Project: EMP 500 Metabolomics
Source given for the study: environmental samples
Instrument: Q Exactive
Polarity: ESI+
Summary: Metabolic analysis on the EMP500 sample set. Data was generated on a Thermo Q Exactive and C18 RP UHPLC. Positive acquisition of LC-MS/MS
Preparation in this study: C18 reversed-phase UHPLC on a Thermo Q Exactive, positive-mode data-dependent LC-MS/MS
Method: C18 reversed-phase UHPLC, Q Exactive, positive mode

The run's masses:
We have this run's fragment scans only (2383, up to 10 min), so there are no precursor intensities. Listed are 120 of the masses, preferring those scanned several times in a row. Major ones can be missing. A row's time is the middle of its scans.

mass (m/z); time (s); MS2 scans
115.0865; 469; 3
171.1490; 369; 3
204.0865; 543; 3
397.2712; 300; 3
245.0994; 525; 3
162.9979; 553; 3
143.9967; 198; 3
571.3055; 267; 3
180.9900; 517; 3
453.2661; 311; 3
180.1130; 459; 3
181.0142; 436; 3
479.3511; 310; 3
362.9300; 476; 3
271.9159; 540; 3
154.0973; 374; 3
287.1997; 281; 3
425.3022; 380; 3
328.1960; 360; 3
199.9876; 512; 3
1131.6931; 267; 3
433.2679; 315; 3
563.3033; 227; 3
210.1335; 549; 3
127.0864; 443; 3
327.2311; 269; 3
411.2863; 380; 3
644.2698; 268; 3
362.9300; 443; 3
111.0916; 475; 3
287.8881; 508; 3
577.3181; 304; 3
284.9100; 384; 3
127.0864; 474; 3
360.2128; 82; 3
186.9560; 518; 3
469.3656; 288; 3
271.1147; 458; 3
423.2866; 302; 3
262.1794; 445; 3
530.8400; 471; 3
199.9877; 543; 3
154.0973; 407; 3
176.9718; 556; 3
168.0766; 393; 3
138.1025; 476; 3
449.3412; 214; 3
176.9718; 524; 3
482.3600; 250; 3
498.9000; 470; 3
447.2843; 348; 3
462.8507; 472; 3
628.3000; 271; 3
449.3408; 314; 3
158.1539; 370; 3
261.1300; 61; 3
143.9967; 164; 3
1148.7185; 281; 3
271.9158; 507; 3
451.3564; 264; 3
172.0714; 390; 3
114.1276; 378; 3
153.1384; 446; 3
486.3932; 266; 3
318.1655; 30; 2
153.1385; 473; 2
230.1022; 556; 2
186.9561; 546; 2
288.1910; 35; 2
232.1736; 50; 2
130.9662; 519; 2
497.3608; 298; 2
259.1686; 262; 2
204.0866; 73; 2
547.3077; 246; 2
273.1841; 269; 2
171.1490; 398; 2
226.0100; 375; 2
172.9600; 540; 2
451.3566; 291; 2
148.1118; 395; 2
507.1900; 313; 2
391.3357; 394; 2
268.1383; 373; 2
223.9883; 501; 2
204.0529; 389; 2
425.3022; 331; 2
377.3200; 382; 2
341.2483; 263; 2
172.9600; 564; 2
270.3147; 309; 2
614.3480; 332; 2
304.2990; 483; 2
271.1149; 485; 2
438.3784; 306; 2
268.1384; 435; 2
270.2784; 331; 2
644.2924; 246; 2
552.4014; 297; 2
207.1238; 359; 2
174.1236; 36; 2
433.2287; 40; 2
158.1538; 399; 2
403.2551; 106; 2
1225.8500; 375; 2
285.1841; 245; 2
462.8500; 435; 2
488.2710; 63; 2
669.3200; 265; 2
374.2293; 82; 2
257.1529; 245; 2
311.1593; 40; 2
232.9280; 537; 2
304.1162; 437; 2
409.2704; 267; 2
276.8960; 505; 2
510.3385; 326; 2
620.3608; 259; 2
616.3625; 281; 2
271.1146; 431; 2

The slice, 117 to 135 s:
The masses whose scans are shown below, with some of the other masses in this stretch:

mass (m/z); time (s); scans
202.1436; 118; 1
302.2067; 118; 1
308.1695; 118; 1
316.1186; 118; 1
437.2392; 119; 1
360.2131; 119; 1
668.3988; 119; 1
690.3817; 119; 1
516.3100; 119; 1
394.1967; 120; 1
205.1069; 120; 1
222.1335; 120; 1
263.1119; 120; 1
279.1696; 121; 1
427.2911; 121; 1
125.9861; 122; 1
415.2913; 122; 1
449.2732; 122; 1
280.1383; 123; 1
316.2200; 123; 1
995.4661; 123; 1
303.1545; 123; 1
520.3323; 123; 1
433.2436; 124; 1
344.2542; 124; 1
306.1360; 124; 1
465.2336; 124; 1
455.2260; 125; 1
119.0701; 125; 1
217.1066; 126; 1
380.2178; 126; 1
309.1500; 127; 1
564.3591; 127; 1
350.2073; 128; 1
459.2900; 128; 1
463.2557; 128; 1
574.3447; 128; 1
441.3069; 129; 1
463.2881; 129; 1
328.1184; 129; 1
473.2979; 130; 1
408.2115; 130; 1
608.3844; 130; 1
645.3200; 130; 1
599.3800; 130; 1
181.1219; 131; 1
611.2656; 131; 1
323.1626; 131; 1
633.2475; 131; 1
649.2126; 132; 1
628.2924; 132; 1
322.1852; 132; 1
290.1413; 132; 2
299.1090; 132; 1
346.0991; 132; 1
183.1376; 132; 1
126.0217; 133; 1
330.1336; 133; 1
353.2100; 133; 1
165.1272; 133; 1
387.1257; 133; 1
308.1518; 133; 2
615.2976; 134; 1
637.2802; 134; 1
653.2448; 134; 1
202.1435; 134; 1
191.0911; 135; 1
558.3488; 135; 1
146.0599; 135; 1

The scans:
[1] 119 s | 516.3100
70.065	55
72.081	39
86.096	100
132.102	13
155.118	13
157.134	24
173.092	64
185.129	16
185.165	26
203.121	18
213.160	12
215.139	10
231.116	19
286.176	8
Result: Fragments with one fitting formula: 173.092 C7H13N2O3+, 157.134 C8H17N2O+, 86.096 C5H12N+, 72.081 C4H10N+, 70.065 C4H8N+. Commonly read as 86.096 (leucine or isoleucine immonium), 70.065 (proline immonium), though other structures fit. Candidate ion formulas, none certain: C25H46N3O6S+ 0.22. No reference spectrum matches.

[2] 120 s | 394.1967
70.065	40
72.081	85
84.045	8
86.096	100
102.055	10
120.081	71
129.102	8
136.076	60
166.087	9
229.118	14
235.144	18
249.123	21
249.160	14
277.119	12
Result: C19H28N3O6+; most likely C19H27N3O6 as [M+H]+. No structure assigned.
Peak assignments: 277.119 C14H17N2O4+; 249.160 C14H21N2O2+; 249.123 C13H17N2O3+; 235.144 C13H19N2O2+; 229.118 C10H17N2O4+; 166.087 C9H12NO2+; 136.076 C8H10NO+; 129.102 C6H13N2O+; 120.081 C8H10N+; 102.055 C4H8NO2+; 86.096 C5H12N+; 84.045 C4H6NO+; 72.081 C4H10N+; 70.065 C4H8N+
Candidates for C19H27N3O6 [M+H]+, with the chance of each: Phe-Glu-Val, CC(C)C(NC(=O)C(CCC(=O)O)NC(=O)C(N)Cc1ccccc1)C(=O)O, p=0.24; Glu-Phe-Val, CC(C)C(NC(=O)C(Cc1ccccc1)NC(=O)C(N)CCC(=O)O)C(=O)O, p=0.08; other, p=0.68

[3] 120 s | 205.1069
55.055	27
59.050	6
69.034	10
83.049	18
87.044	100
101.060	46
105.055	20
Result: C9H17O5+; most likely C9H16O5 as [M+H]+. No structure assigned.
Peak assignments: 105.055 C4H9O3+; 101.060 C5H9O2+; 87.044 C4H7O2+; 83.049 C5H7O+; 69.034 C4H5O+; 59.050 C3H7O+; 55.055 C4H7+
Candidates for C9H16O5 [M+H]+, with the chance of each: 3-(3-hydroxybutanoyloxy)pentanoic acid, CCC(CC(=O)O)OC(=O)CC(C)O, p=0.10; other, p=0.90

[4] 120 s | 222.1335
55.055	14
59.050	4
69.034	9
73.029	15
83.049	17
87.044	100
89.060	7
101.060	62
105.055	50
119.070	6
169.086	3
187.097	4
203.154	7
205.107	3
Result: Elutes with scan 3, and together they fit one molecule, C9H16O5, as [M+H]+ there and [M+NH4]+ here. So this ion is probably C9H20NO5+.
Peak assignments: 119.070 C5H11O3+; 105.055 C4H9O3+; 101.060 C5H9O2+; 89.060 C4H9O2+; 87.044 C4H7O2+; 83.049 C5H7O+; 73.029 C3H5O2+; 69.034 C4H5O+; 55.055 C4H7+
Candidates for C9H16O5 [M+NH4]+, with the chance of each: 3-(3-hydroxybutanoyloxy)pentanoic acid, CCC(CC(=O)O)OC(=O)CC(C)O, p=0.10; 3-(3-hydroxypentanoyloxy)butanoic acid, CCC(O)CC(=O)OC(C)CC(=O)O, p=0.04; other, p=0.86

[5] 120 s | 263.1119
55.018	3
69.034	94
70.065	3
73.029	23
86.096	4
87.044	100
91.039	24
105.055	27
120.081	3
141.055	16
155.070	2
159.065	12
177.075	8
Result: C11H19O7+; most likely C11H18O7 as [M+H]+. No structure assigned.
Peak assignments: 177.075 C7H13O5+ (loss of C4H6O2); 159.065 C7H11O4+; 141.055 C7H9O3+; 105.055 C4H9O3+; 91.039 C3H7O3+; 87.044 C4H7O2+; 73.029 C3H5O2+; 69.034 C4H5O+
Candidates for C11H18O7 [M+H]+, with the chance of each: CC(CC(=O)O)OC(=O)CC(C)OC(=O)CCO (in silico), p=0.12; CC(O)CC(=O)OC(C)CC(=O)OC(C)C(=O)O, p=0.07; other, p=0.81

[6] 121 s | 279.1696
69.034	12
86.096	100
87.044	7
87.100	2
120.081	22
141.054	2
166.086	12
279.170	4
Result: Tentatively H-Leu-Phe-OH, CC(C)CC(N)C(=O)NC(Cc1ccccc1)C(=O)O or a related isomer (C15H22N2O3, [M+H]+).
Peak assignments: 279.170 C15H23N2O3+ precursor; 166.086 C9H12NO2+; 120.081 C8H10N+; 87.044 C4H7O2+; 86.096 C5H12N+; 69.034 C4H5O+

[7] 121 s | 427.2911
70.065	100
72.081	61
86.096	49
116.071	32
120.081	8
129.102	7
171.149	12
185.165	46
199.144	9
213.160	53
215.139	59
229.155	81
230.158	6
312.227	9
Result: C21H39N4O5+; most likely C21H38N4O5 as [M+H]+. No structure assigned.
Peak assignments: 312.227 C16H30N3O3+; 229.155 C11H21N2O3+; 215.139 C10H19N2O3+; 213.160 C11H21N2O2+; 199.144 C10H19N2O2+; 185.165 C10H21N2O+; 171.149 C9H19N2O+; 129.102 C6H13N2O+; 120.081 C8H10N+; 116.071 C5H10NO2+; 86.096 C5H12N+; 72.081 C4H10N+; 70.065 C4H8N+

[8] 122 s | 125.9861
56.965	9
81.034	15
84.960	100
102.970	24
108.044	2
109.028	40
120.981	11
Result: Reads as calcium adduct ion (CaC3H4NO2+).

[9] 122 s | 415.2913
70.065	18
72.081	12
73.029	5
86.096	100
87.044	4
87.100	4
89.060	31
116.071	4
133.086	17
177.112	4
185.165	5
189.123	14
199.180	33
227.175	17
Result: Tentative composition C20H39N4O5+.
Peak assignments: 227.175 C12H23N2O2+; 199.180 C11H23N2O+; 189.123 C8H17N2O3+; 185.165 C10H21N2O+; 116.071 C5H10NO2+; 86.096 C5H12N+; 73.029 C3H5O2+; 72.081 C4H10N+; 70.065 C4H8N+

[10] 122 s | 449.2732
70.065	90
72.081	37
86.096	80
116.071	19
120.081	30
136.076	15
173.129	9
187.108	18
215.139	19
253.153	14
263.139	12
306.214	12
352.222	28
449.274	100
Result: Appears at about the same time as scan 7, and the two masses fit one molecule, C21H38N4O5, as [M+H]+ there and [M+Na]+ here. So this ion is probably C21H38N4NaO5+.
Peak assignments: 449.274 C21H38N4NaO5+ precursor; 306.214 C15H29N3NaO2+; 263.139 C14H19N2O3+; 253.153 C11H22N2NaO3+; 215.139 C10H19N2O3+; 187.108 C8H15N2O3+; 173.129 C8H17N2O2+; 136.076 C8H10NO+; 120.081 C8H10N+; 116.071 C5H10NO2+; 86.096 C5H12N+; 72.081 C4H10N+; 70.065 C4H8N+

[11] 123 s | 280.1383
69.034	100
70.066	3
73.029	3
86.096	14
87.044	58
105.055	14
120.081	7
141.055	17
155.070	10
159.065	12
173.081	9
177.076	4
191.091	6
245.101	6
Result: Comes out with scan 5, and together they fit one molecule, C11H18O7, as [M+H]+ there and [M+NH4]+ here. The ion is then C11H22NO7+.
Peak assignments: 245.101 C11H17O6+ (loss of H2O + NH3); 191.091 C8H15O5+ (loss of C3H7NO2); 177.076 C7H13O5+; 173.081 C8H13O4+; 159.065 C7H11O4+; 155.070 C8H11O3+; 141.055 C7H9O3+; 105.055 C4H9O3+; 87.044 C4H7O2+; 69.034 C4H5O+
Candidates for C11H18O7 [M+NH4]+, with the chance of each: CC(O)CC(=O)OC(C)CC(=O)OC(C)C(=O)O, p=0.14; CC(CC(=O)O)OC(=O)CC(C)OC(=O)CCO (in silico), p=0.07; 3-[3-(4-hydroxybutanoyloxy)propanoyloxy]butanoic acid, CC(CC(=O)O)OC(=O)CCOC(=O)CCCO, p=0.04; other, p=0.75

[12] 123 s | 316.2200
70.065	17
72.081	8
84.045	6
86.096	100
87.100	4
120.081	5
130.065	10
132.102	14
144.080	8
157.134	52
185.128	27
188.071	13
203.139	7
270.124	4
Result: C15H30N3O4+; most likely C15H29N3O4 as [M+H]+. No structure assigned.
Peak assignments: 203.139 C9H19N2O3+; 185.128 C9H17N2O2+; 157.134 C8H17N2O+; 144.080 C10H10N+; 132.102 C6H14NO2+; 130.065 C9H8N+; 120.081 C8H10N+; 86.096 C5H12N+; 84.045 C4H6NO+; 72.081 C4H10N+; 70.065 C4H8N+

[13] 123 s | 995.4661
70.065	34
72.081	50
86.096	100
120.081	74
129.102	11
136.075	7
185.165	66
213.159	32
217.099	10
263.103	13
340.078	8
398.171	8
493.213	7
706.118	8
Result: Fragments with one fitting formula: 120.081 C8H10N+, 86.096 C5H12N+, 72.081 C4H10N+, 70.065 C4H8N+. Commonly read as 120.081 (phenylalanine immonium), 86.096 (leucine or isoleucine immonium), 70.065 (proline immonium), though other structures fit. No confident formula. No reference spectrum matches.

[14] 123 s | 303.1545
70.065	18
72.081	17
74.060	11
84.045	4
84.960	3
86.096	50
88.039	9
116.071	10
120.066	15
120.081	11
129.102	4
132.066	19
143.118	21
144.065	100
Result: C13H23N2O6+; most likely C13H22N2O6 as [M+H]+. No structure assigned.
Peak assignments: 144.065 C6H10NO3+; 143.118 C7H15N2O+; 132.066 C5H10NO3+; 129.102 C6H13N2O+; 120.081 C8H10N+; 120.066 C4H10NO3+; 116.071 C5H10NO2+; 88.039 C3H6NO2+; 86.096 C5H12N+; 74.060 C3H8NO+; 72.081 C4H10N+; 70.065 C4H8N+

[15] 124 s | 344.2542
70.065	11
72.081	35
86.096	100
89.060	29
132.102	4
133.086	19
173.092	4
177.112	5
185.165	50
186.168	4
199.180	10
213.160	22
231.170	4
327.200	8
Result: C17H34N3O4+; most likely C17H33N3O4 as [M+H]+. No structure assigned. Likely class: Polypeptides.
Peak assignments: 231.170 C11H23N2O3+; 213.160 C11H21N2O2+; 199.180 C11H23N2O+; 185.165 C10H21N2O+; 173.092 C7H13N2O3+; 86.096 C5H12N+; 72.081 C4H10N+; 70.065 C4H8N+
Candidates for C17H33N3O4 [M+H]+, with the chance of each: Val-Ile-Ile, CCC(C)C(NC(=O)C(NC(=O)C(N)C(C)C)C(C)CC)C(=O)O, p=0.06; Val-Ile-Leu, CCC(C)C(NC(=O)C(N)C(C)C)C(=O)NC(CC(C)C)C(=O)O, p=0.04; Val-Leu-Ile, CCC(C)C(NC(=O)C(CC(C)C)NC(=O)C(N)C(C)C)C(=O)O, p=0.03; other, p=0.87

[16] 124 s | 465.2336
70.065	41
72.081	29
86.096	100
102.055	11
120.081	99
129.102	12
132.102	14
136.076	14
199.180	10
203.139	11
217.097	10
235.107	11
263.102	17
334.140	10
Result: C22H33N4O7+; most likely C22H32N4O7 as [M+H]+. No structure assigned. This scan alone may not settle the call.
Peak assignments: 334.140 C16H20N3O5+; 263.102 C13H15N2O4+; 235.107 C12H15N2O3+; 217.097 C12H13N2O2+; 203.139 C9H19N2O3+; 199.180 C11H23N2O+; 136.076 C8H10NO+; 132.102 C6H14NO2+; 129.102 C6H13N2O+; 120.081 C8H10N+; 102.055 C4H8NO2+; 86.096 C5H12N+; 72.081 C4H10N+; 70.065 C4H8N+

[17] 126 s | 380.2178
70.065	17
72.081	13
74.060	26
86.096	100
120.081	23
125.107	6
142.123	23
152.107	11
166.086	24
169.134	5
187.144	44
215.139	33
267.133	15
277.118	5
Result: Tentatively Ile-Thr-Phe, CCC(C)C(N)C(=O)NC(C(=O)NC(Cc1ccccc1)C(=O)O)C(C)O or a related isomer (C19H29N3O5, [M+H]+). Likely class: Polypeptides.
Peak assignments: 277.118 C14H17N2O4+; 267.133 C13H19N2O4+; 215.139 C10H19N2O3+; 187.144 C9H19N2O2+; 169.134 C9H17N2O+; 166.086 C9H12NO2+; 152.107 C9H14NO+; 142.123 C8H16NO+; 125.107 C7H13N2+; 120.081 C8H10N+; 86.096 C5H12N+; 74.060 C3H8NO+; 72.081 C4H10N+; 70.065 C4H8N+

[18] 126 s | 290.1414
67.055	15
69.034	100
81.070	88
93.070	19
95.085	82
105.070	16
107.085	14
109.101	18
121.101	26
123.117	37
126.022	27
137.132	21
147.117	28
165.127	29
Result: C13H24NO4S+; most likely C13H23NO4S as [M+H]+. No structure assigned.
Peak assignments: 165.127 C11H17O+; 147.117 C11H15+; 137.132 C10H17+; 126.022 C2H8NO3S+; 123.117 C9H15+; 121.101 C9H13+; 109.101 C8H13+; 107.085 C8H11+; 105.070 C8H9+; 95.085 C7H11+; 93.070 C7H9+; 81.070 C6H9+; 69.034 C4H5O+; 67.055 C5H7+

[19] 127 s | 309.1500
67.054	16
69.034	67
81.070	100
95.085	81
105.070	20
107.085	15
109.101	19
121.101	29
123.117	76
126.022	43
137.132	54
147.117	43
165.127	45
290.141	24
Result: Fragments with one fitting formula: 147.117 C11H15+, 137.132 C10H17+, 123.117 C9H15+, 121.101 C9H13+, 109.101 C8H13+, 107.085 C8H11+, 105.070 C8H9+, 95.085 C7H11+, 81.070 C6H9+, 69.034 C4H5O+, 67.054 C5H7+. No confident formula. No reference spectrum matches.

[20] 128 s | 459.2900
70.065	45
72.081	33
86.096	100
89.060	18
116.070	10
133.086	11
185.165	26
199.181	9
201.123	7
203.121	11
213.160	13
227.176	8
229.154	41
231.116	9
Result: Fragments with one fitting formula: 133.086 C6H13O3+, 116.070 C5H10NO2+, 89.060 C4H9O2+, 86.096 C5H12N+, 72.081 C4H10N+, 70.065 C4H8N+. Commonly read as 89.060 (polyethylene glycol unit), 86.096 (leucine or isoleucine immonium), 70.065 (proline immonium), though other structures fit. No confident formula. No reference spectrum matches.

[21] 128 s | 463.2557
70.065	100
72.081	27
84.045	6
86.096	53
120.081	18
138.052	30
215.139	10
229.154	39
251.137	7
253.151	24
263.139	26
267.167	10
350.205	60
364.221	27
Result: C23H35N4O6+; most likely C23H34N4O6 as [M+H]+. No structure assigned.
Peak assignments: 267.167 C9H23N4O5+; 263.139 C14H19N2O3+; 253.151 C8H21N4O5+; 229.154 C11H21N2O3+; 215.139 C10H19N2O3+; 120.081 C8H10N+; 86.096 C5H12N+; 84.045 C4H6NO+; 72.081 C4H10N+; 70.065 C4H8N+

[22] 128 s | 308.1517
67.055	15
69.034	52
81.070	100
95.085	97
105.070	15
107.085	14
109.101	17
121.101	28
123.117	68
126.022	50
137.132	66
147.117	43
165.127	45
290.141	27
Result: Tentatively the lipid FA 11:1;O amide of taurine (C13H25NO5S, [M+H]+).
Peak assignments: 290.141 C13H24NO4S+ (loss of H2O); 165.127 C11H17O+; 147.117 C11H15+; 137.132 C10H17+; 126.022 C2H8NO3S+; 123.117 C9H15+; 121.101 C9H13+; 109.101 C8H13+; 107.085 C8H11+; 105.070 C8H9+; 95.085 C7H11+; 81.070 C6H9+; 69.034 C4H5O+; 67.055 C5H7+

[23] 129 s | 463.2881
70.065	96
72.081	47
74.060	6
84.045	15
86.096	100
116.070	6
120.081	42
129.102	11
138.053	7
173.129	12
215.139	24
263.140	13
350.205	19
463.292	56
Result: Fragments with one fitting formula: 129.102 C6H13N2O+, 120.081 C8H10N+, 116.070 C5H10NO2+, 86.096 C5H12N+, 84.045 C4H6NO+, 74.060 C3H8NO+, 72.081 C4H10N+, 70.065 C4H8N+. Commonly read as 120.081 (phenylalanine immonium), 86.096 (leucine or isoleucine immonium), 70.065 (proline immonium), though other structures fit. No confident formula. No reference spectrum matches.

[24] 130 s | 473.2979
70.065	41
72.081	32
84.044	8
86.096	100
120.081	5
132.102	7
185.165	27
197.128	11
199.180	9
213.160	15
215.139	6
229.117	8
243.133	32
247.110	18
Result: C22H41N4O7+; most likely C22H40N4O7 as [M+H]+. No structure assigned.
Peak assignments: 243.133 C11H19N2O4+; 229.117 C10H17N2O4+; 215.139 C10H19N2O3+; 213.160 C11H21N2O2+; 199.180 C11H23N2O+; 197.128 C10H17N2O2+; 185.165 C10H21N2O+; 132.102 C6H14NO2+; 120.081 C8H10N+; 86.096 C5H12N+; 84.044 C4H6NO+; 72.081 C4H10N+; 70.065 C4H8N+

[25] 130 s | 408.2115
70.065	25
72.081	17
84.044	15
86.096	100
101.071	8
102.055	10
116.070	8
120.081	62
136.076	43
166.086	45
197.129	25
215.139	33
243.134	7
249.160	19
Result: Tentatively Glu-Ile-Phe, CCC(C)C(NC(=O)C(N)CCC(=O)O)C(=O)NC(Cc1ccccc1)C(=O)O or a related isomer (C20H29N3O6, [M+H]+).
Peak assignments: 249.160 C14H21N2O2+; 243.134 C11H19N2O4+; 215.139 C10H19N2O3+; 197.129 C10H17N2O2+; 166.086 C9H12NO2+; 136.076 C8H10NO+; 120.081 C8H10N+; 116.070 C5H10NO2+; 102.055 C4H8NO2+; 101.071 C4H9N2O+; 86.096 C5H12N+; 84.044 C4H6NO+; 72.081 C4H10N+; 70.065 C4H8N+
Candidates for C20H29N3O6 [M+H]+, with the chance of each: Glu-Ile-Phe, CCC(C)C(NC(=O)C(N)CCC(=O)O)C(=O)NC(Cc1ccccc1)C(=O)O, p=0.14; Glu-Leu-Phe, CC(C)CC(NC(=O)C(N)CCC(=O)O)C(=O)NC(Cc1ccccc1)C(=O)O, p=0.03; other, p=0.83

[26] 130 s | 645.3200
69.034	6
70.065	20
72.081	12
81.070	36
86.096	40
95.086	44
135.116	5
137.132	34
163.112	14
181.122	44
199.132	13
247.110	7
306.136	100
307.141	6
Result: Tentative composition C31H45N6O9+. This scan alone may not settle the call.
Peak assignments: 199.132 C11H19O3+; 181.122 C11H17O2+; 163.112 C11H15O+; 137.132 C10H17+; 135.116 C10H15+; 95.086 C7H11+; 86.096 C5H12N+; 81.070 C6H9+; 72.081 C4H10N+; 70.065 C4H8N+; 69.034 C4H5O+

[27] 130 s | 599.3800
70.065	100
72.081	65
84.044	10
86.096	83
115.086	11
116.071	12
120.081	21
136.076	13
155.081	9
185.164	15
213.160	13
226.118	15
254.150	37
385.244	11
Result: Fragments with one fitting formula: 120.081 C8H10N+, 116.071 C5H10NO2+, 115.086 C5H11N2O+, 86.096 C5H12N+, 84.044 C4H6NO+, 72.081 C4H10N+, 70.065 C4H8N+. Commonly read as 120.081 (phenylalanine immonium), 86.096 (leucine or isoleucine immonium), 70.065 (proline immonium), though other structures fit. No confident formula. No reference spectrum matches.

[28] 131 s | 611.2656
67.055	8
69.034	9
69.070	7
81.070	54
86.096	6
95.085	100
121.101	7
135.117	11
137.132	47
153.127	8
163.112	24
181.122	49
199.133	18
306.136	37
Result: Fragments with one fitting formula: 137.132 C10H17+, 135.117 C10H15+, 121.101 C9H13+, 95.085 C7H11+, 86.096 C5H12N+, 81.070 C6H9+, 69.070 C5H9+, 69.034 C4H5O+, 67.055 C5H7+. Candidate ion formulas, none certain: C25H43N2O15+ 0.40. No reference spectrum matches.

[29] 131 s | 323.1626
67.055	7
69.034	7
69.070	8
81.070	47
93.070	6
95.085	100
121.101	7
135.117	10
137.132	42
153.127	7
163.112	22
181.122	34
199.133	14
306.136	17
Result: Losses from the precursor: NH3 to 306.136. Candidate ion formulas, none certain: C13H27N2O5S+ 0.61; C21H23O3+ 0.29. The first would be C13H26N2O5S as [M+H]+. Under C13H27N2O5S+: assigned ions: 306.136 C13H24NO5S+, 199.133 C11H19O3+, 181.122 C11H17O2+, 163.112 C11H15O+, 153.127 C10H17O+, 137.132 C10H17+, 135.117 C10H15+, 121.101 C9H13+, 95.085 C7H11+, 93.070 C7H9+, 81.070 C6H9+, 69.070 C5H9+, 69.034 C4H5O+, 67.055 C5H7+. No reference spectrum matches.

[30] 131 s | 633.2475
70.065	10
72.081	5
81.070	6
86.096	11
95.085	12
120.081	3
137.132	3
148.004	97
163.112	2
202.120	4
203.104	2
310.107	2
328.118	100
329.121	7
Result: Fragments with one fitting formula: 95.085 C7H11+, 86.096 C5H12N+, 81.070 C6H9+, 70.065 C4H8N+. No confident formula. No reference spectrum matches.

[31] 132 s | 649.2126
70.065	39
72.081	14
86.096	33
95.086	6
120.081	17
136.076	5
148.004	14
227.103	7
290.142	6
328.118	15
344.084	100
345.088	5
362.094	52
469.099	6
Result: Fragments with one fitting formula: 136.076 C8H10NO+, 120.081 C8H10N+, 95.086 C7H11+, 86.096 C5H12N+, 72.081 C4H10N+, 70.065 C4H8N+. Commonly read as 120.081 (phenylalanine immonium), 86.096 (leucine or isoleucine immonium), 70.065 (proline immonium), though other structures fit. No confident formula. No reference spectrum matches.

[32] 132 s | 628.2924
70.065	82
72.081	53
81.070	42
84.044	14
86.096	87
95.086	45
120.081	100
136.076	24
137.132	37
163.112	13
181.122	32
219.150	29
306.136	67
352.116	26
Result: Fragments with one fitting formula: 163.112 C11H15O+, 137.132 C10H17+, 136.076 C8H10NO+, 120.081 C8H10N+, 95.086 C7H11+, 86.096 C5H12N+, 84.044 C4H6NO+, 81.070 C6H9+, 72.081 C4H10N+, 70.065 C4H8N+. Commonly read as 136.076 (tyrosine immonium), 120.081 (phenylalanine immonium), 86.096 (leucine or isoleucine immonium), though other structures fit. No confident formula. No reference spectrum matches.

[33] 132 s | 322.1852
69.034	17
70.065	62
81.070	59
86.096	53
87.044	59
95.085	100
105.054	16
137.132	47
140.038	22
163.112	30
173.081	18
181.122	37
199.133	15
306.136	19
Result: Composition C14H28NO7+; not identified further. This scan alone may not settle the call.
Peak assignments: 199.133 C11H19O3+; 181.122 C11H17O2+; 173.081 C8H13O4+; 163.112 C11H15O+; 137.132 C10H17+; 105.054 C4H9O3+; 95.085 C7H11+; 87.044 C4H7O2+; 81.070 C6H9+; 69.034 C4H5O+

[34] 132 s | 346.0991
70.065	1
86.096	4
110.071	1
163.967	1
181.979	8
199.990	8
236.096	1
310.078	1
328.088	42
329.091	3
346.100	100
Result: Losses from the precursor: H2O to 328.088. Fragments with one fitting formula: 86.096 C5H12N+. No confident formula. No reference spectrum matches.

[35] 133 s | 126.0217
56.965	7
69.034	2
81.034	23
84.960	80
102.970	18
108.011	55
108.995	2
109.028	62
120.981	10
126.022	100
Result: Composition C2H8NO3S+; not identified further. This scan alone may not settle the call. Some main peaks are unassigned, so the spectrum may be mixed.

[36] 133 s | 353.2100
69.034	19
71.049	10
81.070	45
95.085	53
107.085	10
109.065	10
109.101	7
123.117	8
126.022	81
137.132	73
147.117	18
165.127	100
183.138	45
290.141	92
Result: Fragments with one fitting formula: 147.117 C11H15+, 137.132 C10H17+, 123.117 C9H15+, 109.101 C8H13+, 107.085 C8H11+, 95.085 C7H11+, 81.070 C6H9+, 71.049 C4H7O+, 69.034 C4H5O+. No confident formula. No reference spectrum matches.

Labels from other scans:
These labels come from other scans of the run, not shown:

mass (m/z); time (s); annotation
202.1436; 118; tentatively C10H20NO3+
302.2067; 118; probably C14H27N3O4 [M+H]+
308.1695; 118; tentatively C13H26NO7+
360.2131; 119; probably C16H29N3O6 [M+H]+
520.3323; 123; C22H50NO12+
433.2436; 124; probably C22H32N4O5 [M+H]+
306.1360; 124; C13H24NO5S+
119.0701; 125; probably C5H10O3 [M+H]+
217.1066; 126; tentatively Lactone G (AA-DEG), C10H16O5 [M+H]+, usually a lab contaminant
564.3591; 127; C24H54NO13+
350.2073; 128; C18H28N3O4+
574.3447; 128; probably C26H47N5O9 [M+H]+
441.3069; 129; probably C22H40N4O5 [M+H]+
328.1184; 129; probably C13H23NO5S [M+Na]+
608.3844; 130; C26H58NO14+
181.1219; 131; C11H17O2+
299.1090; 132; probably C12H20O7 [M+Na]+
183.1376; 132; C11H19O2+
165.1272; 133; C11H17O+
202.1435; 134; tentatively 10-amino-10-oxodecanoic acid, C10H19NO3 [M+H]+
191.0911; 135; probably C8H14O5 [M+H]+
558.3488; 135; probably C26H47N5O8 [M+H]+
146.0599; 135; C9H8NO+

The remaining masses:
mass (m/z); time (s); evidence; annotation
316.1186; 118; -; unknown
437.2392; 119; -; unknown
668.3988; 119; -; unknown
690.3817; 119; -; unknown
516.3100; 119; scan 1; unknown
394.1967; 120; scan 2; probably C19H27N3O6 [M+H]+
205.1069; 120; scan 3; probably C9H16O5 [M+H]+
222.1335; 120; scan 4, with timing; probably [M+NH4]+ of the molecule that gives 205.1069 (C9H16O5)
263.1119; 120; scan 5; probably C11H18O7 [M+H]+
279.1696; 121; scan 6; tentatively H-Leu-Phe-OH or an isomer, C15H22N2O3 [M+H]+
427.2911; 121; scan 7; probably C21H38N4O5 [M+H]+
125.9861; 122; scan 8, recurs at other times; probably a calcium adduct ion (perhaps background, or a peak's tail)
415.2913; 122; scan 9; tentatively C20H39N4O5+
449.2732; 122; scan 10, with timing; probably [M+Na]+ of the molecule that gives 427.2911 (C21H38N4O5)
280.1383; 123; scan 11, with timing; probably [M+NH4]+ of the molecule that gives 263.1119 (C11H18O7)
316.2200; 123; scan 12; probably C15H29N3O4 [M+H]+
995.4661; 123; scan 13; unknown
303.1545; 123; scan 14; probably C13H22N2O6 [M+H]+
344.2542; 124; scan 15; probably C17H33N3O4 [M+H]+
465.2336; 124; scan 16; probably C22H32N4O7 [M+H]+
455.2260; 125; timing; probably [M+Na]+ of the molecule that gives 433.2436 (C22H32N4O5)
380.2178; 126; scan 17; tentatively Ile-Thr-Phe or an isomer, C19H29N3O5 [M+H]+
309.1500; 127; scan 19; unknown
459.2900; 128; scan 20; unknown
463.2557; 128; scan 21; probably C23H34N4O6 [M+H]+
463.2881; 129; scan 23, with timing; probably [M+Na]+ of the molecule that gives 441.3069 (C22H40N4O5)
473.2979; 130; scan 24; probably C22H40N4O7 [M+H]+
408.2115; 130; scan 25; tentatively Glu-Ile-Phe or an isomer, C20H29N3O6 [M+H]+
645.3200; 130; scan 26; tentatively C31H45N6O9+
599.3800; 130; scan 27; unknown
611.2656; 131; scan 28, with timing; probably [2M+H]+ of the molecule that gives 328.1184 (C13H23NO5S)
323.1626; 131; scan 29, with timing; probably [M+NH4]+ of the molecule that gives 328.1184 (C13H23NO5S)
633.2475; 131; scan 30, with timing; probably [2M+Na]+ of the molecule that gives 328.1184 (C13H23NO5S)
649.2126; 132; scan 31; unknown
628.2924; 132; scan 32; unknown
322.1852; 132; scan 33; probably C14H28NO7+
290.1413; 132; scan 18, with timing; probably [M+H-H2O]+ of the molecule that gives 308.1518 (tentatively FA 11:1;O amide of taurine)
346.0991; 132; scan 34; unknown
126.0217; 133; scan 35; probably C2H8NO3S+ (the spectrum may be mixed)
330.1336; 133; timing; probably [M+Na]+ of the molecule that gives 308.1518 (tentatively FA 11:1;O amide of taurine)
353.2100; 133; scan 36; unknown
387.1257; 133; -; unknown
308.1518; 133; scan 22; tentatively FA 11:1;O amide of taurine, C13H25NO5S [M+H]+
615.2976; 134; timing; probably [2M+H]+ of the molecule that gives 308.1518 (tentatively FA 11:1;O amide of taurine)
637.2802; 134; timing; probably [2M+Na]+ of the molecule that gives 308.1518 (tentatively FA 11:1;O amide of taurine)
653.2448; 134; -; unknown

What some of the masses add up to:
- At 120 s, 2 masses probably come from one molecule, C9H16O5: 205.1069 [M+H]+ and 222.1335 [M+NH4]+.
- At 120 s, 2 masses probably come from one molecule, C11H18O7: 263.1119 [M+H]+ and 280.1383 [M+NH4]+.
- At 121 s, 2 masses probably come from one molecule, C21H38N4O5: 427.2911 [M+H]+ and 449.2732 [M+Na]+.
- At 124 s, 2 masses probably come from one molecule, C22H32N4O5: 433.2436 [M+H]+ and 455.2260 [M+Na]+.
- At 129 s, 2 masses probably come from one molecule, C22H40N4O5: 441.3069 [M+H]+ and 463.2881 [M+Na]+.
- At 129 s, 4 masses probably come from one molecule, C13H23NO5S: 328.1184 [M+Na]+, 323.1626 [M+NH4]+, 611.2656 [2M+H]+ and 633.2475 [2M+Na]+.
- At 133 s, 5 masses probably come from one molecule, tentatively FA 11:1;O amide of taurine (C13H25NO5S): 308.1518 [M+H]+, 330.1336 [M+Na]+, 290.1413 [M+H-H2O]+, 615.2976 [2M+H]+ and 637.2802 [2M+Na]+.